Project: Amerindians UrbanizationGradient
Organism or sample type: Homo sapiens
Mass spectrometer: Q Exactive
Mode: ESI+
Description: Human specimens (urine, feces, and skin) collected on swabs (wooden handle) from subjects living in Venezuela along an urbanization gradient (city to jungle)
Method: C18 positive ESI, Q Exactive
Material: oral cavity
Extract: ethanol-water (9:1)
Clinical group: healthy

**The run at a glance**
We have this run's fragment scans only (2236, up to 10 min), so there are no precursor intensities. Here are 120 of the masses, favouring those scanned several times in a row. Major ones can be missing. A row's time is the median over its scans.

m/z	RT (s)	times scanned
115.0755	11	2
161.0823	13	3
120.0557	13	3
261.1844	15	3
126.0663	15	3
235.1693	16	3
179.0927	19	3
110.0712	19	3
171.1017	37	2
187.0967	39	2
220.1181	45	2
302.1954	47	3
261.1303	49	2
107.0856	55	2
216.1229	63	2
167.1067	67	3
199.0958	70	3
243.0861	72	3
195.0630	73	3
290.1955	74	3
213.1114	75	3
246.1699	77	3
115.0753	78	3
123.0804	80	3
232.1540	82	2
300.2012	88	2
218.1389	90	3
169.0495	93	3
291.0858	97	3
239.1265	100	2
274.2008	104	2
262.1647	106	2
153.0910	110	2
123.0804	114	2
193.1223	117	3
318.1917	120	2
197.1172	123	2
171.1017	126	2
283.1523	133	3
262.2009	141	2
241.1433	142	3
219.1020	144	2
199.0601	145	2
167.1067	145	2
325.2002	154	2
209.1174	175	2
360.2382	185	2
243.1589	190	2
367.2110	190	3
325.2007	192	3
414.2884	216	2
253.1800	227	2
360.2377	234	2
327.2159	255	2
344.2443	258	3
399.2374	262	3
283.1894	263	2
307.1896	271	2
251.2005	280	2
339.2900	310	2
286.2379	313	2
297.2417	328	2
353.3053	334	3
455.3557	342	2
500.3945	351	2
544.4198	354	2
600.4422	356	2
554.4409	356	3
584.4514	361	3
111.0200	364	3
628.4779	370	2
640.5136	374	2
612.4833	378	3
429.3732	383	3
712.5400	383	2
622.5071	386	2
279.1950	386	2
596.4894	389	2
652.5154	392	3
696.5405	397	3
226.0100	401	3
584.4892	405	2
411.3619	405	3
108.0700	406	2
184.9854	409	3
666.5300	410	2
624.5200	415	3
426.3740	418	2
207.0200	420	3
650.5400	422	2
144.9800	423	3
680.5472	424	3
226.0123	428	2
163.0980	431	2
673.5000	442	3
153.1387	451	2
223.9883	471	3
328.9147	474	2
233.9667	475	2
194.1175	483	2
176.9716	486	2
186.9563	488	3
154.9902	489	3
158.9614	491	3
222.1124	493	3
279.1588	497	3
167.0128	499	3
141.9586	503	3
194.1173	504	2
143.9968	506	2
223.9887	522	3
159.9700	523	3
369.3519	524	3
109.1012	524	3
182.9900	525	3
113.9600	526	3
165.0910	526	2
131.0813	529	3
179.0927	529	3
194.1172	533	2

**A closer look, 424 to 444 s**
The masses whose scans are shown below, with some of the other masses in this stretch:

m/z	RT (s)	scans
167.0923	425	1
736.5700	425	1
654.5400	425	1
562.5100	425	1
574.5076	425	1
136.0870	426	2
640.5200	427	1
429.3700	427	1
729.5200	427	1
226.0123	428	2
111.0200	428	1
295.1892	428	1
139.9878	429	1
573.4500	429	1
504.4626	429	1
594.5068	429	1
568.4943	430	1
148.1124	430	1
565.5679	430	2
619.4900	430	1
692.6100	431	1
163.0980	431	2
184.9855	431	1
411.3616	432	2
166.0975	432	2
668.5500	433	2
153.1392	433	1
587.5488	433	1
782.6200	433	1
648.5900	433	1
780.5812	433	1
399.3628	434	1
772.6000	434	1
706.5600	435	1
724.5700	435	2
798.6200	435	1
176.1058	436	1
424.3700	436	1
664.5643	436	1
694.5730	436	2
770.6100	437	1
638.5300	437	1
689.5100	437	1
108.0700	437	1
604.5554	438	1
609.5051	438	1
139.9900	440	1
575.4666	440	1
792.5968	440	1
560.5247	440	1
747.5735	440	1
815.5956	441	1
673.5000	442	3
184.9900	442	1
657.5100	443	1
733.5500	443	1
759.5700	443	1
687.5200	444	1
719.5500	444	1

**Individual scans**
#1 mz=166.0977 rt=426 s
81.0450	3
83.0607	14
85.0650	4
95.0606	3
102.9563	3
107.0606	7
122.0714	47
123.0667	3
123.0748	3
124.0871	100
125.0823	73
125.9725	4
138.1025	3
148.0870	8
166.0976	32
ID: Losses from the precursor: C2H2O to 124.0871. C8H12N3O+; most likely C8H11N3O as [M+H]+. No structure assigned.
Structure candidates for C8H11N3O [M+H]+, most likely first:
  N-[(2-methylpyrimidin-4-yl)methyl]acetamide, CC(=O)NCc1ccnc(C)n1 (0.05)
  CC(=O)Cc1cnc(C)nc1N (in silico) (0.05)
  Cc1ncc(CCC=O)c(N)n1 (in silico) (0.03)
  something else (0.87)

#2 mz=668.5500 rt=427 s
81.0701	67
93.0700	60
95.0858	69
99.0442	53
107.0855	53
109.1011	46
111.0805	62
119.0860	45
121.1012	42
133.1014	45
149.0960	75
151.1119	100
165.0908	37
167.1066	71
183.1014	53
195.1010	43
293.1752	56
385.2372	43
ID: Fragments with one fitting formula: 109.1011 C8H13+, 107.0855 C8H11+, 95.0858 C7H11+, 93.0700 C7H9+, 81.0701 C6H9+. No formula scored well. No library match.

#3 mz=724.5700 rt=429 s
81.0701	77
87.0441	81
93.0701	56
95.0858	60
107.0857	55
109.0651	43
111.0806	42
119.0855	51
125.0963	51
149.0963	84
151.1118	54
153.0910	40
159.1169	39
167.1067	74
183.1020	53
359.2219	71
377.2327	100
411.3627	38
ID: Fragments with one fitting formula: 107.0857 C8H11+, 95.0858 C7H11+, 93.0701 C7H9+, 87.0441 C4H7O2+, 81.0701 C6H9+. Ranked ion formulas (unconfirmed): C42H78NO8+ 0.53. The first would be C42H77NO8 as [M+H]+. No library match.

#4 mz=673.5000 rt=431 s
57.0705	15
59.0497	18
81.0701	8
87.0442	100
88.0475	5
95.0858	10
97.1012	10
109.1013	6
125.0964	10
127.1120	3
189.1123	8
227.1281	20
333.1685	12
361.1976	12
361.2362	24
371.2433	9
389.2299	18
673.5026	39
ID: Fragments with one fitting formula: 97.1012 C7H13+, 95.0858 C7H11+, 87.0442 C4H7O2+, 59.0497 C3H7O+, 57.0705 C4H9+. Ranked ion formulas (unconfirmed): C39H70NaO7+ 0.14. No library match.

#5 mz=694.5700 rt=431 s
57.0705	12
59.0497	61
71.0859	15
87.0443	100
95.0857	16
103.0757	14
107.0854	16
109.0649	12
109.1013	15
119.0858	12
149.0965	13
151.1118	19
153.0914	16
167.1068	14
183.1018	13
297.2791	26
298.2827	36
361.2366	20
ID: Fragments with one fitting formula: 109.1013 C8H13+, 107.0854 C8H11+, 95.0857 C7H11+, 87.0443 C4H7O2+, 59.0497 C3H7O+. No formula scored well. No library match.

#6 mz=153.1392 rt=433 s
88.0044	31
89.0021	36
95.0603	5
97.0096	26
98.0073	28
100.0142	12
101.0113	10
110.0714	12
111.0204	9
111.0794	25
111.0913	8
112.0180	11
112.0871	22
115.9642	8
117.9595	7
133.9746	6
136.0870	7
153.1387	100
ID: Losses from the precursor: C3H6 to 111.0913. Ion formula probably C9H17N2+. The call may need more than this one scan. Some main peaks are unassigned, so the spectrum may be mixed.

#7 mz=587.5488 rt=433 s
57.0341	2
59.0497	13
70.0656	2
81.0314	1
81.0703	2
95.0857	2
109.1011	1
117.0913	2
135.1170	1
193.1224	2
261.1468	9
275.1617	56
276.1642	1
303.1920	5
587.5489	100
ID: Ion formula probably C36H72N2NaO2+. Another ion of the same compound would help confirm this.

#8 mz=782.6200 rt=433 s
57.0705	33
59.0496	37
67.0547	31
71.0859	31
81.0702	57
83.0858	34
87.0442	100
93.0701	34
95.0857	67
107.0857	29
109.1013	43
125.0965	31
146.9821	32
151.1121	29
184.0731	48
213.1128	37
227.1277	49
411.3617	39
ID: Fragments with one fitting formula: 109.1013 C8H13+, 95.0857 C7H11+, 87.0442 C4H7O2+, 81.0702 C6H9+, 59.0496 C3H7O+. No formula scored well. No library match.

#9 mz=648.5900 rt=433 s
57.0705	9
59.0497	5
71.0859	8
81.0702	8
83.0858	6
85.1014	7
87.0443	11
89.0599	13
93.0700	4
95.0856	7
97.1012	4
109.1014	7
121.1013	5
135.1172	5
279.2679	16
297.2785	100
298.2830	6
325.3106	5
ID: Fragments with one fitting formula: 89.0599 C4H9O2+, 87.0443 C4H7O2+, 81.0702 C6H9+, 71.0859 C5H11+, 57.0705 C4H9+. Ranked ion formulas (unconfirmed): C41H78NO4+ 0.50. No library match.

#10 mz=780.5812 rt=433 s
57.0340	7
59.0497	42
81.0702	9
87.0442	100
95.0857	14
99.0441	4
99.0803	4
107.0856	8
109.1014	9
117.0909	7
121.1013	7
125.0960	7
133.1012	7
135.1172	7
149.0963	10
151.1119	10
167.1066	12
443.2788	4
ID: Fragments with one fitting formula: 151.1119 C10H15O+, 95.0857 C7H11+, 87.0442 C4H7O2+, 81.0702 C6H9+, 59.0497 C3H7O+. No formula scored well. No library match.

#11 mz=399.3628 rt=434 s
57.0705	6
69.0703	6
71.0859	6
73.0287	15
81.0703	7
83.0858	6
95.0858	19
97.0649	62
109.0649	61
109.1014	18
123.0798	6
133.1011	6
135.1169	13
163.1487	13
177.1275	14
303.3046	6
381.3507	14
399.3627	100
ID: [M+H]+ of C28H46O; best candidate, uncertain: campest-4-en-3-one, CC(C)C(C)CCC(C)C1CCC2C3CCC4=CC(=O)CCC4(C)C3CCC12C. Likely class: Steroids and steroid derivatives.
Structure candidates for C28H46O [M+H]+, most likely first:
  campest-4-en-3-one, CC(C)C(C)CCC(C)C1CCC2C3CCC4=CC(=O)CCC4(C)C3CCC12C (0.67)
  CCC(C)CCCC(C)C1CCC2C3CCC4=CC(=O)CCC4(C)C3CCC12C (0.03)
  something else (0.30)

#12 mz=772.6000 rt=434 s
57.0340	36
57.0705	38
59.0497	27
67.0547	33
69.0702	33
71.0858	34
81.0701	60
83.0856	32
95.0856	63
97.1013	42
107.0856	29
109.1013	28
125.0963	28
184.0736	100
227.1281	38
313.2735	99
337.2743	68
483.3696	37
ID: Fragments with one fitting formula: 97.1013 C7H13+, 95.0856 C7H11+, 81.0701 C6H9+, 57.0705 C4H9+, 57.0340 C3H5O+. No formula scored well. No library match.

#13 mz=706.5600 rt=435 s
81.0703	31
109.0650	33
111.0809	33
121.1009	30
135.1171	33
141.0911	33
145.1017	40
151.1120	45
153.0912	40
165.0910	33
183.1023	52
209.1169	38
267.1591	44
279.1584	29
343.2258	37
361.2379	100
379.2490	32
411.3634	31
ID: Fragments with one fitting formula: 151.1120 C10H15O+, 145.1017 C11H13+, 135.1171 C10H15+, 111.0809 C7H11O+, 109.0650 C7H9O+. Ranked ion formulas (unconfirmed): C42H76NO7+ 0.77. The first would be C42H75NO7 as [M+H]+. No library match.

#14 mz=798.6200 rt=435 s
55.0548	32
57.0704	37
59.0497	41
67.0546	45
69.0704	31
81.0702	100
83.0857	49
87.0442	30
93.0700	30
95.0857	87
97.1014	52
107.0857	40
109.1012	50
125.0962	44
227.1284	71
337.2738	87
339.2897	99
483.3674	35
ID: Fragments with one fitting formula: 109.1012 C8H13+, 97.1014 C7H13+, 95.0857 C7H11+, 83.0857 C6H11+, 81.0702 C6H9+. No formula scored well. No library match.

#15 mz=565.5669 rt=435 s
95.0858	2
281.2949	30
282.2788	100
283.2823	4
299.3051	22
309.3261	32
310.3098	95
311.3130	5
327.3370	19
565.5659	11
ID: [M+H]+ of C36H72N2O2; probably N-[2-(hexadecanoylamino)ethyl]octadecanamide, CCCCCCCCCCCCCCCCCC(=O)NCCNC(=O)CCCCCCCCCCCCCCC or a near isomer. Likely class: Fatty Acyls.

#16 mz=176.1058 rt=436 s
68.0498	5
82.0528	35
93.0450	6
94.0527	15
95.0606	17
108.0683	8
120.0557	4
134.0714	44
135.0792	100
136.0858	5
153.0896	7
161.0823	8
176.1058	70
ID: No formula scored well. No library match.

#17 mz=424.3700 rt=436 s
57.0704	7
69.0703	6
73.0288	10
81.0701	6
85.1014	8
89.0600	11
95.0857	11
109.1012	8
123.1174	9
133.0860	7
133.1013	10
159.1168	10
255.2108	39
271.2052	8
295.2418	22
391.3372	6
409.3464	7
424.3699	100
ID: Fragments with one fitting formula: 159.1168 C12H15+, 123.1174 C9H15+, 95.0857 C7H11+, 89.0600 C4H9O2+, 73.0288 C3H5O2+. No formula scored well. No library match.

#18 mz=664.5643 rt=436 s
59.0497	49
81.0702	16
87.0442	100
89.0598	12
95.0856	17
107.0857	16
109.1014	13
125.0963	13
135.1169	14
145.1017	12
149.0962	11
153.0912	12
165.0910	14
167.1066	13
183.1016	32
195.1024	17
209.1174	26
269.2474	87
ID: Fragments with one fitting formula: 107.0857 C8H11+, 95.0856 C7H11+, 87.0442 C4H7O2+, 81.0702 C6H9+, 59.0497 C3H7O+. Ranked ion formulas (unconfirmed): C44H74NO3+ 0.51. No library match.

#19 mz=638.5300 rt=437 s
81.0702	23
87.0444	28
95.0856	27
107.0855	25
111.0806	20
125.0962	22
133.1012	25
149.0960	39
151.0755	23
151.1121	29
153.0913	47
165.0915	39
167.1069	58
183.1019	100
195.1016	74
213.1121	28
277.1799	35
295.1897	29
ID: Fragments with one fitting formula: 151.1121 C10H15O+, 107.0855 C8H11+, 95.0856 C7H11+, 87.0444 C4H7O2+, 81.0702 C6H9+. No formula scored well. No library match.

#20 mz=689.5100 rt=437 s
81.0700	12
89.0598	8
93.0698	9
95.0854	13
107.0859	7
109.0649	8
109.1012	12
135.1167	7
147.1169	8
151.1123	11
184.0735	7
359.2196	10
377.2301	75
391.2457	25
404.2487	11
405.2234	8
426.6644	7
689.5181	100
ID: Fragments with one fitting formula: 151.1123 C10H15O+, 109.1012 C8H13+, 95.0854 C7H11+, 93.0698 C7H9+, 81.0700 C6H9+. Ranked ion formulas (unconfirmed): C40H69N2O7+ 0.42. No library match.

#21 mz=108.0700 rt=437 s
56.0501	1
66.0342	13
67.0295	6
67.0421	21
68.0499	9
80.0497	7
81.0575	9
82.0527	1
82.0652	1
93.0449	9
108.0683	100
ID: Fragments with one fitting formula: 93.0449 C5H5N2+, 80.0497 C5H6N+, 68.0499 C4H6N+, 67.0295 C3H3N2+, 66.0342 C4H4N+. No formula scored well. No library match.

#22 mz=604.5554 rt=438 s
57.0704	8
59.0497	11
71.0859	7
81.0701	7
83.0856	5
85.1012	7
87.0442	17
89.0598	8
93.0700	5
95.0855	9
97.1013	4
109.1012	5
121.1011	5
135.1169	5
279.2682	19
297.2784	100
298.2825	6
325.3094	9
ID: Fragments with one fitting formula: 95.0855 C7H11+, 89.0598 C4H9O2+, 87.0442 C4H7O2+, 59.0497 C3H7O+, 57.0704 C4H9+. No formula scored well. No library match.

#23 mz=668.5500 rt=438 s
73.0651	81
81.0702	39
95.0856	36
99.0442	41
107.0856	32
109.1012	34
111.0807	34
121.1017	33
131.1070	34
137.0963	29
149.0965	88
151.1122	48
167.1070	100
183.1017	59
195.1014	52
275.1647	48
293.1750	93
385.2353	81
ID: Fragments with one fitting formula: 151.1122 C10H15O+, 99.0442 C5H7O2+, 95.0856 C7H11+, 81.0702 C6H9+, 73.0651 C4H9O+. No formula scored well. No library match.

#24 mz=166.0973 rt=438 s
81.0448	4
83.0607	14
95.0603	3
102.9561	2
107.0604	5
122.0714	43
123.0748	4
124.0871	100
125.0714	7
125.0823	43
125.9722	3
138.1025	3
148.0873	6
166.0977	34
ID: Losses from the precursor: C2H2O to 124.0871. C8H12N3O+; most likely C8H11N3O as [M+H]+. No structure assigned.
Structure candidates for C8H11N3O [M+H]+, most likely first:
  N-[(2-methylpyrimidin-4-yl)methyl]acetamide, CC(=O)NCc1ccnc(C)n1 (0.05)
  CC(=O)Cc1cnc(C)nc1N (in silico) (0.05)
  Cc1ncc(CCC=O)c(N)n1 (in silico) (0.03)
  something else (0.87)

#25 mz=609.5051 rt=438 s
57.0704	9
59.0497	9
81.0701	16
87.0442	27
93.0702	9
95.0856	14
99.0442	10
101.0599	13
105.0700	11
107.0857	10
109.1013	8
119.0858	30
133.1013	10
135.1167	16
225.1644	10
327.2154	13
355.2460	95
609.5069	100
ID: Fragments with one fitting formula: 135.1167 C10H15+, 119.0858 C9H11+, 95.0856 C7H11+, 87.0442 C4H7O2+, 81.0701 C6H9+. No formula scored well. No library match.

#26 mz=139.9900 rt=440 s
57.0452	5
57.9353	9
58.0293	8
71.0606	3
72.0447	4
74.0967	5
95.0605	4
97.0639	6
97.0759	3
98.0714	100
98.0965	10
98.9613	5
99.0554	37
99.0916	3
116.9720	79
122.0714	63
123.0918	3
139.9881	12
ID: No formula scored well. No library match.

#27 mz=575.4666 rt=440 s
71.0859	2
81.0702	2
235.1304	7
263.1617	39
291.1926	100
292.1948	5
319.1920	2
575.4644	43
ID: Ion formula probably C34H64NaO5+. Another ion of the same compound would help confirm this.

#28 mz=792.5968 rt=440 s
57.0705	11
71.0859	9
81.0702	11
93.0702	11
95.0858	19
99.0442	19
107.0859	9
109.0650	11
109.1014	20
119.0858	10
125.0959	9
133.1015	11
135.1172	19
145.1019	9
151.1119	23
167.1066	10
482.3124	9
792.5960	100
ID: Probably HexCer 38:2;O3, C44H83NO9, as [M+Na]+. Another ion of the same compound would help confirm this.

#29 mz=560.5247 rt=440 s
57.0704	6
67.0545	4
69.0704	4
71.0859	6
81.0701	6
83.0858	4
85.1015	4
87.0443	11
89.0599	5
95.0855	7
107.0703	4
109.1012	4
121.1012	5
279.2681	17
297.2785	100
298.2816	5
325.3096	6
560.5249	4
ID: Fragments with one fitting formula: 95.0855 C7H11+, 87.0443 C4H7O2+, 81.0701 C6H9+, 71.0859 C5H11+, 57.0704 C4H9+. Ranked ion formulas (unconfirmed): C33H70NO5+ 0.59. The first would be C33H66O5 as [M+NH4]+. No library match.

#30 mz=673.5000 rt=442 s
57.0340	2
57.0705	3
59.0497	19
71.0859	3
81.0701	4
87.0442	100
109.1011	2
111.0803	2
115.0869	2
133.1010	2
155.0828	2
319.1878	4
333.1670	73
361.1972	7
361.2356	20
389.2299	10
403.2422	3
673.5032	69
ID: Fragments with one fitting formula: 87.0442 C4H7O2+, 59.0497 C3H7O+. Ranked ion formulas (unconfirmed): C39H70NaO7+ 0.18. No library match.

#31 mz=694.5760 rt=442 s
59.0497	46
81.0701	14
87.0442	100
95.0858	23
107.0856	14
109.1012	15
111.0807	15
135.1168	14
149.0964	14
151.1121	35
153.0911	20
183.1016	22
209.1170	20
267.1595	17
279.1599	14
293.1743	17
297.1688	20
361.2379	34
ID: Fragments with one fitting formula: 151.1121 C10H15O+, 111.0807 C7H11O+, 95.0858 C7H11+, 87.0442 C4H7O2+, 59.0497 C3H7O+. Ranked ion formulas (unconfirmed): C45H76NO4+ 0.64. The first would be C45H72O4 as [M+NH4]+. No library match.

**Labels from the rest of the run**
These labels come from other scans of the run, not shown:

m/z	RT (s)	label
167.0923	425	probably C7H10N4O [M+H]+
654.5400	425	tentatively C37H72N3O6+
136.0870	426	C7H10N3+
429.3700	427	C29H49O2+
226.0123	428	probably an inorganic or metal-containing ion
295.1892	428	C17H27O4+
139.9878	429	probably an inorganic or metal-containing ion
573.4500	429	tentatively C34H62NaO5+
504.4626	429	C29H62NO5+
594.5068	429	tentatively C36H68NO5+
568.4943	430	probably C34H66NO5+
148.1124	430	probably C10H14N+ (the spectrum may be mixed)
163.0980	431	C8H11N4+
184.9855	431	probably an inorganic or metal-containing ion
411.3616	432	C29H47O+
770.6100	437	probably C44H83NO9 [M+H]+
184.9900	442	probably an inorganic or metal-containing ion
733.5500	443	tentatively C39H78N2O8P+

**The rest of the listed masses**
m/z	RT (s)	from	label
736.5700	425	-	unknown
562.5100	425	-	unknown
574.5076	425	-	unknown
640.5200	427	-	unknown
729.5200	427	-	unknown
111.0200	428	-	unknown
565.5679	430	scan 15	likely N-[2-(hexadecanoylamino)ethyl]octadecanamide or an isomer, C36H72N2O2 [M+H]+, usually a lab contaminant
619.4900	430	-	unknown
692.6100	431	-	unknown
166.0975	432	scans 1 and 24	probably C8H11N3O [M+H]+
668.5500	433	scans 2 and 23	unknown
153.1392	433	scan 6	tentatively C9H17N2+ (the spectrum may be mixed)
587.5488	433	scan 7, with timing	probably [M+Na]+ of the molecule that gives 565.5679 (likely N-[2-(hexadecanoylamino)ethyl]octadecanamide or an isomer), usually a lab contaminant
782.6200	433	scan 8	unknown
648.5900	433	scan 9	unknown
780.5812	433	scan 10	unknown
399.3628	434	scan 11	tentatively campest-4-en-3-one, C28H46O [M+H]+
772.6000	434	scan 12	unknown
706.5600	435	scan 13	unknown
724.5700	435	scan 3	unknown
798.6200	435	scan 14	unknown
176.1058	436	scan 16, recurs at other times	unknown (perhaps background, or a peak's tail)
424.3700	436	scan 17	unknown
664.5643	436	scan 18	unknown
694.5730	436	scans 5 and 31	unknown
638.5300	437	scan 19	unknown
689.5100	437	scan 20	unknown
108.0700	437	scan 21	unknown
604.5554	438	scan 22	unknown
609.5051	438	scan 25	unknown
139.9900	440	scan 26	unknown
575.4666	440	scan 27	tentatively C34H64NaO5+
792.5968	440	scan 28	likely HexCer 38:2;O3, C44H83NO9 [M+Na]+
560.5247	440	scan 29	unknown
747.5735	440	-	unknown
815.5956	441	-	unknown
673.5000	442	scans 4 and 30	unknown
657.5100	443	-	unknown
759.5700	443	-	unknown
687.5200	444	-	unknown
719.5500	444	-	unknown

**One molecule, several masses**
- At 430 s, 2 masses probably come from one molecule, likely N-[2-(hexadecanoylamino)ethyl]octadecanamide or an isomer (C36H72N2O2), usually a lab contaminant: 565.5679 [M+H]+ and 587.5488 [M+Na]+.